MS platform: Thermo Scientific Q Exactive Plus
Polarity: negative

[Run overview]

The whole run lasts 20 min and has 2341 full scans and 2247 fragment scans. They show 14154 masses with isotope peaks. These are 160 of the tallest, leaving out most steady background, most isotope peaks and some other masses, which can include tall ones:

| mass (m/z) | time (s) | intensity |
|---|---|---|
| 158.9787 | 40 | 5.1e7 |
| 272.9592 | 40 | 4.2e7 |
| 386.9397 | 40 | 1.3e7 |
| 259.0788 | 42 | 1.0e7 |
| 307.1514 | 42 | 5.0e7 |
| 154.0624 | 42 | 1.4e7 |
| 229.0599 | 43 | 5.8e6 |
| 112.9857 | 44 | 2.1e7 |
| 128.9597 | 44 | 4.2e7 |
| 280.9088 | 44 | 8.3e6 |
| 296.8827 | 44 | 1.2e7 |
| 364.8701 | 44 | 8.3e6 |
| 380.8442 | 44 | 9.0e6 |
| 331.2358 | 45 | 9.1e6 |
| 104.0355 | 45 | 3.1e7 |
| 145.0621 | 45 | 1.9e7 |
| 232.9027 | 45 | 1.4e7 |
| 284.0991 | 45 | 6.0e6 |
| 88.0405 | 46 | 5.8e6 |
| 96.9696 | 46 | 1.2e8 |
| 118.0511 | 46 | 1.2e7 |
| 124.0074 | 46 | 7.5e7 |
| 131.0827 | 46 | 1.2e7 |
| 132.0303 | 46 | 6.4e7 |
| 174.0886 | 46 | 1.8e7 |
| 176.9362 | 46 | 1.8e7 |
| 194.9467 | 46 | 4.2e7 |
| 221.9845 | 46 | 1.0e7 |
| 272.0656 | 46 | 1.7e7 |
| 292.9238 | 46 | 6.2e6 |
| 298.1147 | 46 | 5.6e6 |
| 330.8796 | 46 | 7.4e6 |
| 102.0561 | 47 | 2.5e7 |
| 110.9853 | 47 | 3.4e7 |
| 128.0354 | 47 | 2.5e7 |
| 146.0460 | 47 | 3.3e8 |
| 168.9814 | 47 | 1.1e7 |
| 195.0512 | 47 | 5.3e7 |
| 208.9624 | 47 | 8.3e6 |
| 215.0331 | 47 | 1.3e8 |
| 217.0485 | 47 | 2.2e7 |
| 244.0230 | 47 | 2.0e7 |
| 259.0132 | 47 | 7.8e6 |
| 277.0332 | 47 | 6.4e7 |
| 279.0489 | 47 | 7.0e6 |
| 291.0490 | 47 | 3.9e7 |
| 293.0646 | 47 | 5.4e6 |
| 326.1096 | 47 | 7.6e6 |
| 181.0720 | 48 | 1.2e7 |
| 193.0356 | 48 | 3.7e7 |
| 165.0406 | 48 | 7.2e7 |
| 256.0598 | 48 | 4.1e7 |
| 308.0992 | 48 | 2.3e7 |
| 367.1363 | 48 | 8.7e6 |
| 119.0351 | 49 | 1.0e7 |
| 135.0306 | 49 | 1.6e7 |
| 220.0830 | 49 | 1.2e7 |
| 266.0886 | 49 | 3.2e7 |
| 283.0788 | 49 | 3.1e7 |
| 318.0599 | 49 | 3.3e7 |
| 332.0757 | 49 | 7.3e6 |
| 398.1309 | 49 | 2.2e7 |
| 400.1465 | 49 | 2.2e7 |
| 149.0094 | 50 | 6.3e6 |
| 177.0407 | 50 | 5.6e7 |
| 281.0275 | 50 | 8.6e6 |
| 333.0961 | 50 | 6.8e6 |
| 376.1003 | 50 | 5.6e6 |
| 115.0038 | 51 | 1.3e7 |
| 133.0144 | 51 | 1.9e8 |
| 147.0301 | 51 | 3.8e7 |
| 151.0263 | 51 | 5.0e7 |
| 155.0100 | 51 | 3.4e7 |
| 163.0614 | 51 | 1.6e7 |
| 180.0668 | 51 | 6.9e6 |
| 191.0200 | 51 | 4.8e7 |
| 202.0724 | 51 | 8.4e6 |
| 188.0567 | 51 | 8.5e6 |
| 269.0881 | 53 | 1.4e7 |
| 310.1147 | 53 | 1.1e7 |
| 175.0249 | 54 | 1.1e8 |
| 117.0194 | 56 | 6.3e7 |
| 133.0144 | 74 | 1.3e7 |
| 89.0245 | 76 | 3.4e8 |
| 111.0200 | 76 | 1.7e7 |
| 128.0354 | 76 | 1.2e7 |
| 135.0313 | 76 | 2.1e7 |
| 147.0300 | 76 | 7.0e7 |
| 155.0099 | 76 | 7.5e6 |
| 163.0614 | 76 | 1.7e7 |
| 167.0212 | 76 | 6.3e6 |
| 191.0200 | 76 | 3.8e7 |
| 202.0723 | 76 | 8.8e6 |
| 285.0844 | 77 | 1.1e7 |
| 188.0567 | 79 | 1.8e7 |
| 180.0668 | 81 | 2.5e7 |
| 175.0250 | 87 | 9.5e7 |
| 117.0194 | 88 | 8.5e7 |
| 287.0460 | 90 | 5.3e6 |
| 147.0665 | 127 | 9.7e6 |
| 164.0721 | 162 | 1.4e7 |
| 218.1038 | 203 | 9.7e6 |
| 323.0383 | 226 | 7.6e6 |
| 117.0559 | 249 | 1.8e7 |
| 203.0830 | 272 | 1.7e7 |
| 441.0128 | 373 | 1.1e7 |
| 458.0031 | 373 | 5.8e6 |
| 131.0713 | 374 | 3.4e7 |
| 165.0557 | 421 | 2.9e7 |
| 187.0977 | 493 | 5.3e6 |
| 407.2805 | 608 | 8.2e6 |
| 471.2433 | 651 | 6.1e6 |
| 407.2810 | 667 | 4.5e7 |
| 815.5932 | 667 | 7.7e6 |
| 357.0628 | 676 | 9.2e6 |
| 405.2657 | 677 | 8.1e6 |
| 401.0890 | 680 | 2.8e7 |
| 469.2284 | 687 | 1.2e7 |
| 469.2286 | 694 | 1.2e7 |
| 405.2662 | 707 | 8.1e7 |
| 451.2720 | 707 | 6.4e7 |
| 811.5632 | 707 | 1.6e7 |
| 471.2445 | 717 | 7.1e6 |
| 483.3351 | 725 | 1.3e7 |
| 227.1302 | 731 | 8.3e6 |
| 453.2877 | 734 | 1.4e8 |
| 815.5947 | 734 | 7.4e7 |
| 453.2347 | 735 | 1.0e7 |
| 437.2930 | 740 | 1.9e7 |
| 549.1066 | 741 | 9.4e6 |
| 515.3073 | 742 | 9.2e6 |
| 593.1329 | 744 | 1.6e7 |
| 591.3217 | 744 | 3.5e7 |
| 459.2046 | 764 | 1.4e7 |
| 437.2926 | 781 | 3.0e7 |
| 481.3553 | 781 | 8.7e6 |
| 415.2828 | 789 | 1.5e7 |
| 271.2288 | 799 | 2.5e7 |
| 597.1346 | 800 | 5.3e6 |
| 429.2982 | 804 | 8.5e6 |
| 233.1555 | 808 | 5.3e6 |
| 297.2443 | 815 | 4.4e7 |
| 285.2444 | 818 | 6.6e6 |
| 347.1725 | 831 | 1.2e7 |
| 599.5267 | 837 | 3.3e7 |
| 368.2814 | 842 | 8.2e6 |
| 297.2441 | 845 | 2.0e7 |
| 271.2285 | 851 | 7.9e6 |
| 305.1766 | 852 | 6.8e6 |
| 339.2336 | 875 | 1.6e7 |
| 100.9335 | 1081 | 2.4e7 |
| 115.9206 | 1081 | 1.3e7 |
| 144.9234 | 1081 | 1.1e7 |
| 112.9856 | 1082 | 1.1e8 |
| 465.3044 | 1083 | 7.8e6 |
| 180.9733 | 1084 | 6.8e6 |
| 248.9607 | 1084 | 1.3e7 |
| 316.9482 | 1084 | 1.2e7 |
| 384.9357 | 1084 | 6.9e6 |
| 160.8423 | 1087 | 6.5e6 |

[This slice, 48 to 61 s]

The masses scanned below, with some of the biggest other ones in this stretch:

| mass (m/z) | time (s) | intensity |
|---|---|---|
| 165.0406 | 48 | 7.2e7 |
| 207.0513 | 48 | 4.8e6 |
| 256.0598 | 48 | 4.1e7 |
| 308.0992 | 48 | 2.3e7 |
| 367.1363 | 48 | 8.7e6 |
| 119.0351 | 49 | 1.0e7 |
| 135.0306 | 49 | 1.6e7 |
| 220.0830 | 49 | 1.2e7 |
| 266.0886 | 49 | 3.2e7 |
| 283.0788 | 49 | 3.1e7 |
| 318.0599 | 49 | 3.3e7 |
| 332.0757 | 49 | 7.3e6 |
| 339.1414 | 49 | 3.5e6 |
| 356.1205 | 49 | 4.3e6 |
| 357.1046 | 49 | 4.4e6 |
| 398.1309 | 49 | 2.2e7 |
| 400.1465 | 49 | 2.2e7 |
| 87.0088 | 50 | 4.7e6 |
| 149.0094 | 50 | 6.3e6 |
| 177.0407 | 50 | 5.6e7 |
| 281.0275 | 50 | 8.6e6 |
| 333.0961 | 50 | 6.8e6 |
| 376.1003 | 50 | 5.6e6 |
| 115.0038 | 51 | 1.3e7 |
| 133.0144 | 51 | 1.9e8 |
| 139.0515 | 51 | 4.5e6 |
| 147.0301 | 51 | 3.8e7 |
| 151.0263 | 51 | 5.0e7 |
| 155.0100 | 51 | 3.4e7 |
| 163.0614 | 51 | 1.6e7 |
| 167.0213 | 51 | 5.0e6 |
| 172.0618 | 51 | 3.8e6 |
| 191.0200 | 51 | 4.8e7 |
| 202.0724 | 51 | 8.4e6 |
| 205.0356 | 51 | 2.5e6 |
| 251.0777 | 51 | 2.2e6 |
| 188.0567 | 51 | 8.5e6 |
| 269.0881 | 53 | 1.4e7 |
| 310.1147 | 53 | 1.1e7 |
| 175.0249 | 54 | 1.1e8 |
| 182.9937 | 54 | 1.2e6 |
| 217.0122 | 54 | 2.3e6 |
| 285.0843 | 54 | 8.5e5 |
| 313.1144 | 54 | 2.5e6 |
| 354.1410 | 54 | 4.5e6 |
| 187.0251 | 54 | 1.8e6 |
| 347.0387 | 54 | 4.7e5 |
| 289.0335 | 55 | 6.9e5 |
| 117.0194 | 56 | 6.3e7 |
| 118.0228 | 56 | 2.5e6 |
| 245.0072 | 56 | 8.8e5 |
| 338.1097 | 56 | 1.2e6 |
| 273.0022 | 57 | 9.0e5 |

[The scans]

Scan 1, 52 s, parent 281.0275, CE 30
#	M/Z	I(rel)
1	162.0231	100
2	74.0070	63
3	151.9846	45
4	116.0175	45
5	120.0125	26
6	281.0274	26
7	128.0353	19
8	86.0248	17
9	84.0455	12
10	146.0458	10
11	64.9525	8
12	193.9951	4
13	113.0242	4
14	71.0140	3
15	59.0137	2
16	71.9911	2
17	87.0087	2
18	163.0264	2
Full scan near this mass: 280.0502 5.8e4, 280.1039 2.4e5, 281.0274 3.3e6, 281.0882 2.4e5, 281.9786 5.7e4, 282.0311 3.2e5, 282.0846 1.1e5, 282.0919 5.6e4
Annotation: Tentatively n-monoacetylcystine, CC(=O)NC(CSSCC(N)C(=O)O)C(=O)O (C8H14N2O5S2, [M-H]-). Estimated probability 0.62. Class: Carboxylic acids and derivatives.
Peak formulas, by exact mass: 64.9525 HS2-; 74.0070 C2H4NS-; 84.0455 C4H6NO-; 86.0248 C3H4NO2-; 116.0175 C4H6NOS-; 120.0125 C3H6NO2S-; 128.0353 C5H6NO3-; 146.0458 C5H8NO4-; 151.9846 C3H6NO2S2-; 162.0231 C5H8NO3S-; 281.0274 C8H13N2O5S2- precursor
Ranked candidates for C8H14N2O5S2 [M-H]-: n-monoacetylcystine, CC(=O)NC(CSSCC(N)C(=O)O)C(=O)O: 62%; CC(=O)OC(=O)C(N)CSSCC(N)C(=O)O: 4%; CC(=O)C(SSCC(N)C(=O)O)C(N)C(=O)O: 4%; something else: 30%

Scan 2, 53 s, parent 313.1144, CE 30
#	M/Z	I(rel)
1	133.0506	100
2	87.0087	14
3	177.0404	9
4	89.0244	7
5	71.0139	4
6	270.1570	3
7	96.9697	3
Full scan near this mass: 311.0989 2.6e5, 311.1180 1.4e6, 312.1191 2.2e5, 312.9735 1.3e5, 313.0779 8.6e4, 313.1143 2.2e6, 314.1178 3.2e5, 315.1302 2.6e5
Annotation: Ion formula probably C11H21O10-. Estimated probability 0.81.
Peak formulas, by exact mass: 87.0087 C3H3O3-; 89.0244 C3H5O3-; 133.0506 C5H9O4-; 177.0404 C6H9O6-

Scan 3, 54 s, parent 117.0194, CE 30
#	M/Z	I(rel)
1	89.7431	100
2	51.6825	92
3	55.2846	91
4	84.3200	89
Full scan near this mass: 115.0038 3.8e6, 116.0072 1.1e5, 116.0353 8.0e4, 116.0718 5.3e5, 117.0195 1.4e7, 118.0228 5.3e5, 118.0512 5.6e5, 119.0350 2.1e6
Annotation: Composition C4H5O4-; not identified further. Another ion of the same compound would help confirm this. Some main peaks are unassigned, so the spectrum may be mixed.

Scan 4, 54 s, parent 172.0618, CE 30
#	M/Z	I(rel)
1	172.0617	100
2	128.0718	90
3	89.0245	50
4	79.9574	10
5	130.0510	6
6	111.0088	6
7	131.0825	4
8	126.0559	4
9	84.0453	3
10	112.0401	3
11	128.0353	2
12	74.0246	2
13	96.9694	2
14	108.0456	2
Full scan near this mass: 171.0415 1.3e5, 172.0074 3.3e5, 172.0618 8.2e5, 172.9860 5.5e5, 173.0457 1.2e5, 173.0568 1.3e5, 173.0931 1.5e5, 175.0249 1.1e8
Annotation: Ion C7H10NO4-, likely [M-H]- of C7H11NO4; structure open. Estimated probability 0.93.
Peak formulas, by exact mass: 89.0245 C3H5O3-; 111.0088 C5H3O3-; 126.0559 C6H8NO2-; 128.0718 C6H10NO2-; 130.0510 C5H8NO3-; 172.0617 C7H10NO4- precursor

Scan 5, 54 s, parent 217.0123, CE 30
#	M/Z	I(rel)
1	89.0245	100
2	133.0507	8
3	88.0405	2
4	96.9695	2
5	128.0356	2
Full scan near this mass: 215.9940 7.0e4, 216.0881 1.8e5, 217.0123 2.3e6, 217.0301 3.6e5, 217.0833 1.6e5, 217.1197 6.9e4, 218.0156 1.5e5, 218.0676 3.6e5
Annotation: Ion formula probably C4H10O8P-. Another ion of the same compound would help confirm this. Estimated probability 0.74.
Peak formulas, by exact mass: 89.0245 C3H5O3-

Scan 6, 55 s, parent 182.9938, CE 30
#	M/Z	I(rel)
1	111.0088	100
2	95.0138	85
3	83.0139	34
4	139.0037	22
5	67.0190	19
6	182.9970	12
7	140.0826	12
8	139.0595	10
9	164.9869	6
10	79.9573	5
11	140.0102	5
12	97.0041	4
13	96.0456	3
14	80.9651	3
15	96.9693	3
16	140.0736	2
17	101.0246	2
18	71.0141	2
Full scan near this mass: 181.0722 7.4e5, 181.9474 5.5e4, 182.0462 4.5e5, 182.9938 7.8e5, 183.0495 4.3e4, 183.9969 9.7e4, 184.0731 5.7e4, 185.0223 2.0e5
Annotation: Ion C7H3O6-, likely [M-H]- of C7H4O6; structure open. Estimated probability 0.96.
Peak formulas, by exact mass: 67.0190 C4H3O-; 83.0139 C4H3O2-; 95.0138 C5H3O2-; 111.0088 C5H3O3-
Ranked candidates for C7H4O6 [M-H]-: 3-(2,5-dioxofuran-3-yl)-2-oxopropanoic acid, O=C1C=C(CC(=O)C(=O)O)C(=O)O1: 11%; 2,7-dioxaspiro[4.4]nonane-1,3,6,8-tetrone, O=C1CC2(CC(=O)OC2=O)C(=O)O1: 7%; 7,7a-dihydro-3aH-furo[3,4-c]pyran-1,3,4,6-tetrone, O=C1CC2C(=O)OC(=O)C2C(=O)O1: 3%; something else: 79%

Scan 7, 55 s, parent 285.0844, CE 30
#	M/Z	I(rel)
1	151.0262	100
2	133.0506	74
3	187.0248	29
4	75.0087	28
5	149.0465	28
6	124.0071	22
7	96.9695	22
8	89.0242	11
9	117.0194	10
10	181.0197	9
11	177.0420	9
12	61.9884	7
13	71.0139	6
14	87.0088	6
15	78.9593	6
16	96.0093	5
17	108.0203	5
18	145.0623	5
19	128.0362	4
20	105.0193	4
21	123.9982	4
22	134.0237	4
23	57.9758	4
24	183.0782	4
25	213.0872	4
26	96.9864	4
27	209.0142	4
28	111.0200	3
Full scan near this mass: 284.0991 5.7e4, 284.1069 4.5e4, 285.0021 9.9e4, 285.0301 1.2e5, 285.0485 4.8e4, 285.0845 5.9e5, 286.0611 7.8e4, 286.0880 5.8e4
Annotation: Composition C10H13N4O6-; not identified further. Another ion of the same compound would help confirm this. Estimated probability 0.93.
Peak formulas, by exact mass: 71.0139 C3H3O2-; 75.0087 C2H3O3-; 87.0088 C3H3O3-; 89.0242 C3H5O3-; 96.0093 C4H2NO2-; 105.0193 C3H5O4-; 108.0203 C4H2N3O-; 117.0194 C4H5O4-; 128.0362 C5H6NO3-; 133.0506 C5H9O4-; 145.0623 C5H9N2O3-; 151.0262 C5H3N4O2-; 177.0420 C7H5N4O2-; 187.0248 C7H7O6-

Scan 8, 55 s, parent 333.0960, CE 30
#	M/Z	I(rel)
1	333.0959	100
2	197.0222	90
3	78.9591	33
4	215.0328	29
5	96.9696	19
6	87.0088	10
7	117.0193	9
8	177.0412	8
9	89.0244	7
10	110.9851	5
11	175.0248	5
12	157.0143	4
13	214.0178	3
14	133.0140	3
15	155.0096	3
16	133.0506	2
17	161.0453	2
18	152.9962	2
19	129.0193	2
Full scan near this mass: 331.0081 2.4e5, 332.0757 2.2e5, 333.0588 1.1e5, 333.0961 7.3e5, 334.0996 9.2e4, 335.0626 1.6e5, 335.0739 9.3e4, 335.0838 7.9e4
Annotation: Composition C10H22O10P-; not identified further. Estimated probability 0.99. Class: Organic phosphoric acids and derivatives.
Peak formulas, by exact mass: 78.9591 O3P-; 87.0088 C3H3O3-; 89.0244 C3H5O3-; 96.9696 H2O4P-; 110.9851 CH4O4P-; 117.0193 C4H5O4-; 157.0143 C6H5O5-; 175.0248 C6H7O6-; 177.0412 C6H9O6-; 197.0222 C5H10O6P-; 215.0328 C5H12O7P-; 333.0959 C10H22O10P- precursor

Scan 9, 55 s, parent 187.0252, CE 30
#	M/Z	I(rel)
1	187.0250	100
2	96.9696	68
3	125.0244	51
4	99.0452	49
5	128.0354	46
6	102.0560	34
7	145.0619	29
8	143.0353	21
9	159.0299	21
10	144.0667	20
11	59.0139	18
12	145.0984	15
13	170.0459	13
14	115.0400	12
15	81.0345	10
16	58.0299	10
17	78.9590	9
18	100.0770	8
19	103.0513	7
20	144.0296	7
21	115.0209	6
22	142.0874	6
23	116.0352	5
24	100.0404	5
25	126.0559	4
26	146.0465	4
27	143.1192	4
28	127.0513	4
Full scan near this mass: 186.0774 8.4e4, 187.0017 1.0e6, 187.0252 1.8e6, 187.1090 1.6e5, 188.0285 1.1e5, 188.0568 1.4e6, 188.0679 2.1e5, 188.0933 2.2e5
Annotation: Ion C7H7O6-, likely [M-H]- of C7H8O6; structure open.

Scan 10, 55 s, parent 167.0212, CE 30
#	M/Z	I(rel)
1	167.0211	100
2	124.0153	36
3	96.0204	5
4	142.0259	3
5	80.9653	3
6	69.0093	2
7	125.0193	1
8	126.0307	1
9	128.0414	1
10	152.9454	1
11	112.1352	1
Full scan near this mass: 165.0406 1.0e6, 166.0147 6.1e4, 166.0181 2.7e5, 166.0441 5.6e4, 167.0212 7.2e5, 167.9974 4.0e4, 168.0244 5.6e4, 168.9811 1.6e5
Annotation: [M-H]- of Uric acid (C5H4N4O3); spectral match. c12[nH]c(=O)[nH]c1[nH]c(=O)[nH]c2=O. Compound class: Organoheterocyclic compounds > Imidazopyrimidines.
Peak formulas, by exact mass: 69.0093 C2HN2O-; 96.0204 C3H2N3O-; 124.0153 C4H2N3O2-; 167.0211 C5H3N4O3- precursor

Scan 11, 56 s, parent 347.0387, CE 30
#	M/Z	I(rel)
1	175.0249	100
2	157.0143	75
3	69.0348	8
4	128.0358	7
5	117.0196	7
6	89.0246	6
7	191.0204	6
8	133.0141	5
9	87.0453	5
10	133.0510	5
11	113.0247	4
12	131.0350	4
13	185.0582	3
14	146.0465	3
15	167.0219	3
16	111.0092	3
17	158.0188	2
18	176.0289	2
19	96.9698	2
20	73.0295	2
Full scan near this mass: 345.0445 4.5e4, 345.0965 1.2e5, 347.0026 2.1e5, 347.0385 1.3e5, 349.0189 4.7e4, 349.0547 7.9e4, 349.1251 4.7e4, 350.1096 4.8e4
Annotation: Ion formula probably C10H16ClO11-. Another ion of the same compound would help confirm this. Estimated probability 0.53. The spectrum may be mixed.
Peak formulas, by exact mass: 69.0348 C4H5O-; 87.0453 C4H7O2-; 89.0246 C3H5O3-; 113.0247 C5H5O3-; 117.0196 C4H5O4-; 133.0141 C4H5O5-; 133.0510 C5H9O4-; 157.0143 C6H5O5-; 175.0249 C6H7O6-; 191.0204 C6H7O7-

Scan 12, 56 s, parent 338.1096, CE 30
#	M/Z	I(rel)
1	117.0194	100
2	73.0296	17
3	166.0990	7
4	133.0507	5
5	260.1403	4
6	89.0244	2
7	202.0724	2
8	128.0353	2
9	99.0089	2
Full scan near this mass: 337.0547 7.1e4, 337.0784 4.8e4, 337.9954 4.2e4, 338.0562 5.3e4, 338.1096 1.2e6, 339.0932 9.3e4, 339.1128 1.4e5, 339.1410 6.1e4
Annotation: Ion formula probably C12H20NO10-. Estimated probability 0.58.
Peak formulas, by exact mass: 73.0296 C3H5O2-; 117.0194 C4H5O4-; 133.0507 C5H9O4-

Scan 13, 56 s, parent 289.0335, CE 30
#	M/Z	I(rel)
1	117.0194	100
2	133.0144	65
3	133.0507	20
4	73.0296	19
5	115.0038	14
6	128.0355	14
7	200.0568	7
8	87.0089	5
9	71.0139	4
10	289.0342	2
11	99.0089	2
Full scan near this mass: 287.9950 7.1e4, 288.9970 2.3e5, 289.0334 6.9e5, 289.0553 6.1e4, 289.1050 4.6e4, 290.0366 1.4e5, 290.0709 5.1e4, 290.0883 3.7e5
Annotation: Ion C8H14ClO9-, likely [M+Cl]- of C8H14O9; structure open. Another ion of the same compound would help confirm this. Estimated probability 0.87.
Peak formulas, by exact mass: 71.0139 C3H3O2-; 73.0296 C3H5O2-; 87.0089 C3H3O3-; 115.0038 C4H3O4-; 117.0194 C4H5O4-; 133.0144 C4H5O5-; 133.0507 C5H9O4-; 289.0342 C8H14ClO9- precursor

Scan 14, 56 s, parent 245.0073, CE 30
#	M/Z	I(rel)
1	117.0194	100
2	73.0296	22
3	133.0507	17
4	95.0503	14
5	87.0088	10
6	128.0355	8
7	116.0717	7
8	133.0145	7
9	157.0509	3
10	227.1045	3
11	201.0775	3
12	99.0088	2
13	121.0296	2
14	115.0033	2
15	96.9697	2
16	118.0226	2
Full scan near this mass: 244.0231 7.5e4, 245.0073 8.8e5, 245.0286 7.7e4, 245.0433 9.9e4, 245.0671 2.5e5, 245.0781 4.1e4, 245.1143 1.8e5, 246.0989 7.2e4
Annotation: Tentatively Mucic acid, O=C(O)C(O)C(O)C(O)C(O)C(=O)O (C6H10O8, [M+Cl]-). Another ion of the same compound would help confirm this. Estimated probability 0.64.
Peak formulas, by exact mass: 73.0296 C3H5O2-; 87.0088 C3H3O3-; 117.0194 C4H5O4-; 133.0145 C4H5O5-; 133.0507 C5H9O4-

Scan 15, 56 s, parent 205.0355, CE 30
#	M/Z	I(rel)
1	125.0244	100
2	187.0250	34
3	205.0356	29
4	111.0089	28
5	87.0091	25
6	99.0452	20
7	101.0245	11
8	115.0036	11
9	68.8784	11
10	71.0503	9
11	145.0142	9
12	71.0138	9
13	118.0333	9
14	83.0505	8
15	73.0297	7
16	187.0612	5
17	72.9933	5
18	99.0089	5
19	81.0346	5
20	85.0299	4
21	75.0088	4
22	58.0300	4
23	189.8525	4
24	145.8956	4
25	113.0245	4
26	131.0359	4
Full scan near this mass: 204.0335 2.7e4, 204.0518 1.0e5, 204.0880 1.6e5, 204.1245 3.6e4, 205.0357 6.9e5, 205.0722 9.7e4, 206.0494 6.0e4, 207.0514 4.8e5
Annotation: C7H10O7, [M-H]-: 2-methylcitrate or an isomer (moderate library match). C(C(=O)O)C(O)(C(=O)O)C(C)C(=O)O.
Peak formulas, by exact mass: 71.0503 C4H7O-; 73.0297 C3H5O2-; 81.0346 C5H5O-; 87.0091 C3H3O3-; 99.0452 C5H7O2-; 101.0245 C4H5O3-; 125.0244 C6H5O3-; 187.0250 C7H7O6-; 205.0356 C7H9O7- precursor

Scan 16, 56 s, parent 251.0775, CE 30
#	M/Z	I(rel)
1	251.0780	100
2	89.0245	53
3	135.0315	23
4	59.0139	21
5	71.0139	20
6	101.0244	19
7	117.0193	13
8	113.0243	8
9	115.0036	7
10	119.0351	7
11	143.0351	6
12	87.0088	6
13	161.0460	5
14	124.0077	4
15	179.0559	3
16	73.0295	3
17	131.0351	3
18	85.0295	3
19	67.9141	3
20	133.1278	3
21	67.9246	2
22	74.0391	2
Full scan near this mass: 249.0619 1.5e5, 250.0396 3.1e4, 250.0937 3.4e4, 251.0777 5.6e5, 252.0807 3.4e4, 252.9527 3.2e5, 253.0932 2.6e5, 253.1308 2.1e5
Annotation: Composition C9H15O8-; not identified further. Estimated probability 1.00.
Peak formulas, by exact mass: 59.0139 C2H3O2-; 71.0139 C3H3O2-; 73.0295 C3H5O2-; 85.0295 C4H5O2-; 87.0088 C3H3O3-; 89.0245 C3H5O3-; 101.0244 C4H5O3-; 113.0243 C5H5O3-; 115.0036 C4H3O4-; 117.0193 C4H5O4-; 119.0351 C4H7O4-; 131.0351 C5H7O4-; 143.0351 C6H7O4-; 161.0460 C6H9O5-; 179.0559 C6H11O6-; 251.0780 C9H15O8- precursor

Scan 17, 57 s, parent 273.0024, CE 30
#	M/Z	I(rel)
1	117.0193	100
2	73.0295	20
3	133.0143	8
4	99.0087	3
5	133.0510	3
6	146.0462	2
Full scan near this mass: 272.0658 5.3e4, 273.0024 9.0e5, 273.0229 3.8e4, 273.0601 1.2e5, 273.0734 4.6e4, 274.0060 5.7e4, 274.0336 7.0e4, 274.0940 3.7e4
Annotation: Ranked ion formulas (unconfirmed): C6H10O10P- 0.88. The first would be C6H11O10P as [M-H]-. If C6H10O10P-: fragments: 133.0143 C4H5O5-, 117.0193 C4H5O4-, 73.0295 C3H5O2-. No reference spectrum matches.

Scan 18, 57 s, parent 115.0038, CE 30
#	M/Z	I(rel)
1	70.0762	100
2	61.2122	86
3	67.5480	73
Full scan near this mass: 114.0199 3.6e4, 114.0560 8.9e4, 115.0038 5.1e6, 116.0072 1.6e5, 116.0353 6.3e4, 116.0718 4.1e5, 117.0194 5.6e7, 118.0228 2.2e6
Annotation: Composition C4H3O4-; not identified further. This scan alone may not settle the call. Some main peaks are unassigned, so the spectrum may be mixed.

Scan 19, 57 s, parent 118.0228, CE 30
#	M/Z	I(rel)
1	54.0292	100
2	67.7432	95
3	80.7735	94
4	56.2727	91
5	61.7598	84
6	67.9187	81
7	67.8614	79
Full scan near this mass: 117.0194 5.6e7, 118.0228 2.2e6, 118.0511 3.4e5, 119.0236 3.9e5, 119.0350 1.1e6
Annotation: Ion formula probably C4H5O4-. What was isolated is the M+1 isotope of that ion.

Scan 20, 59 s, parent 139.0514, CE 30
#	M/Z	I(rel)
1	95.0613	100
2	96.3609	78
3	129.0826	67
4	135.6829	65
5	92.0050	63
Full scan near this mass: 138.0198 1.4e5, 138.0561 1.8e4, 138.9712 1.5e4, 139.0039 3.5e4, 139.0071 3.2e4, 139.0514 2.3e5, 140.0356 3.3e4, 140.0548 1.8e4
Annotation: Composition C6H7N2O2-; not identified further. Some main peaks are unassigned, so the spectrum may be mixed.

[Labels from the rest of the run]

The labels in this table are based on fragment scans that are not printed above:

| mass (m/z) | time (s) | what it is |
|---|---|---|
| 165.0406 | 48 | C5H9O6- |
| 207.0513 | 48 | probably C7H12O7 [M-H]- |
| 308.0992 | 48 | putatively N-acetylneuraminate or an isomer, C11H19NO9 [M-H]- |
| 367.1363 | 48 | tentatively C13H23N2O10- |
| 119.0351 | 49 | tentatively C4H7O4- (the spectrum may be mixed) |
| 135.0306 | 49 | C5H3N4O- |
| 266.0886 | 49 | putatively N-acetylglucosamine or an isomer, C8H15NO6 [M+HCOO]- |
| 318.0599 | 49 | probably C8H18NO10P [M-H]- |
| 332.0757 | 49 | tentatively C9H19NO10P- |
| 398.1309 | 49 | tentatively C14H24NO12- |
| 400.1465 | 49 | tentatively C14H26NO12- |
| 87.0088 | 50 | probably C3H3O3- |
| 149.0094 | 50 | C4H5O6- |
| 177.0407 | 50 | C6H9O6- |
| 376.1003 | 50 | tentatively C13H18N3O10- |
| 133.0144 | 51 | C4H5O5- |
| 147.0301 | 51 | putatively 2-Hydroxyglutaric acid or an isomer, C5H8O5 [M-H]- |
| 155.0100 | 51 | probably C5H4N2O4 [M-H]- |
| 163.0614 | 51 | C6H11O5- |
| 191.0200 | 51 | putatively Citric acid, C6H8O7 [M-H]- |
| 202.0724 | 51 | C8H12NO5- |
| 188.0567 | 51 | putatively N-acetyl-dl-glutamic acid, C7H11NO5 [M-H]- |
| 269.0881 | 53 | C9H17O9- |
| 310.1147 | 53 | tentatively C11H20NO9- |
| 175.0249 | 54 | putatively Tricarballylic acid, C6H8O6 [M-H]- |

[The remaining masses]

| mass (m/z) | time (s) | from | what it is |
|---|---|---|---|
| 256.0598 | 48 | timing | probably [M+Cl]- of the molecule that gives 266.0886 (putatively N-acetylglucosamine or an isomer) |
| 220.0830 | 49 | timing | probably [M-H]- of the molecule that gives 266.0886 (putatively N-acetylglucosamine or an isomer) |
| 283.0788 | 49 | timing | probably [M+NO3]- of the molecule that gives 266.0886 (putatively N-acetylglucosamine or an isomer) |
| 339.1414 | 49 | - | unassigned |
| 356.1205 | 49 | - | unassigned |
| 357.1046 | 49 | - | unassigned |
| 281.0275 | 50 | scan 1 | tentatively n-monoacetylcystine, C8H14N2O5S2 [M-H]- |
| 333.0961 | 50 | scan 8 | C10H22O10P- |
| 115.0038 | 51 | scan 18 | probably C4H3O4- (the spectrum may be mixed) |
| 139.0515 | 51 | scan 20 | probably C6H7N2O2- (the spectrum may be mixed) |
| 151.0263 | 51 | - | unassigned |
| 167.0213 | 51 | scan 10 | putatively Uric acid, C5H4N4O3 [M-H]- |
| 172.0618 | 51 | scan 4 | probably C7H11NO4 [M-H]- |
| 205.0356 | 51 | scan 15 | tentatively 2-methylcitrate or an isomer, C7H10O7 [M-H]- |
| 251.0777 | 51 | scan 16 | C9H15O8- |
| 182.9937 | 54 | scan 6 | probably C7H4O6 [M-H]- |
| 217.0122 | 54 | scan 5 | tentatively C4H10O8P- |
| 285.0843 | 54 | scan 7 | probably C10H13N4O6- |
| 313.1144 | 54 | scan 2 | tentatively C11H21O10- |
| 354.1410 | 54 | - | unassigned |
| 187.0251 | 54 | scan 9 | probably C7H8O6 [M-H]- |
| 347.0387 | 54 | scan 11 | tentatively C10H16ClO11- (the spectrum may be mixed) |
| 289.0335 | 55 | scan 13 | probably C8H14O9 [M+Cl]- |
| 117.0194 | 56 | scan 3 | probably C4H5O4- (the spectrum may be mixed) |
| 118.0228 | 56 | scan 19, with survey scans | probably an isotope peak of 117.0194 |
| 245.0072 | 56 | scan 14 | tentatively Mucic acid, C6H10O8 [M+Cl]- |
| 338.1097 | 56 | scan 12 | tentatively C12H20NO10- |
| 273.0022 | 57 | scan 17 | unassigned |

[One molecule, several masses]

- At 49 s, 4 masses probably come from one molecule, putatively N-acetylglucosamine or an isomer (C8H15NO6): 266.0886 [M+HCOO]-, 220.0830 [M-H]-, 256.0598 [M+Cl]- and 283.0788 [M+NO3]-.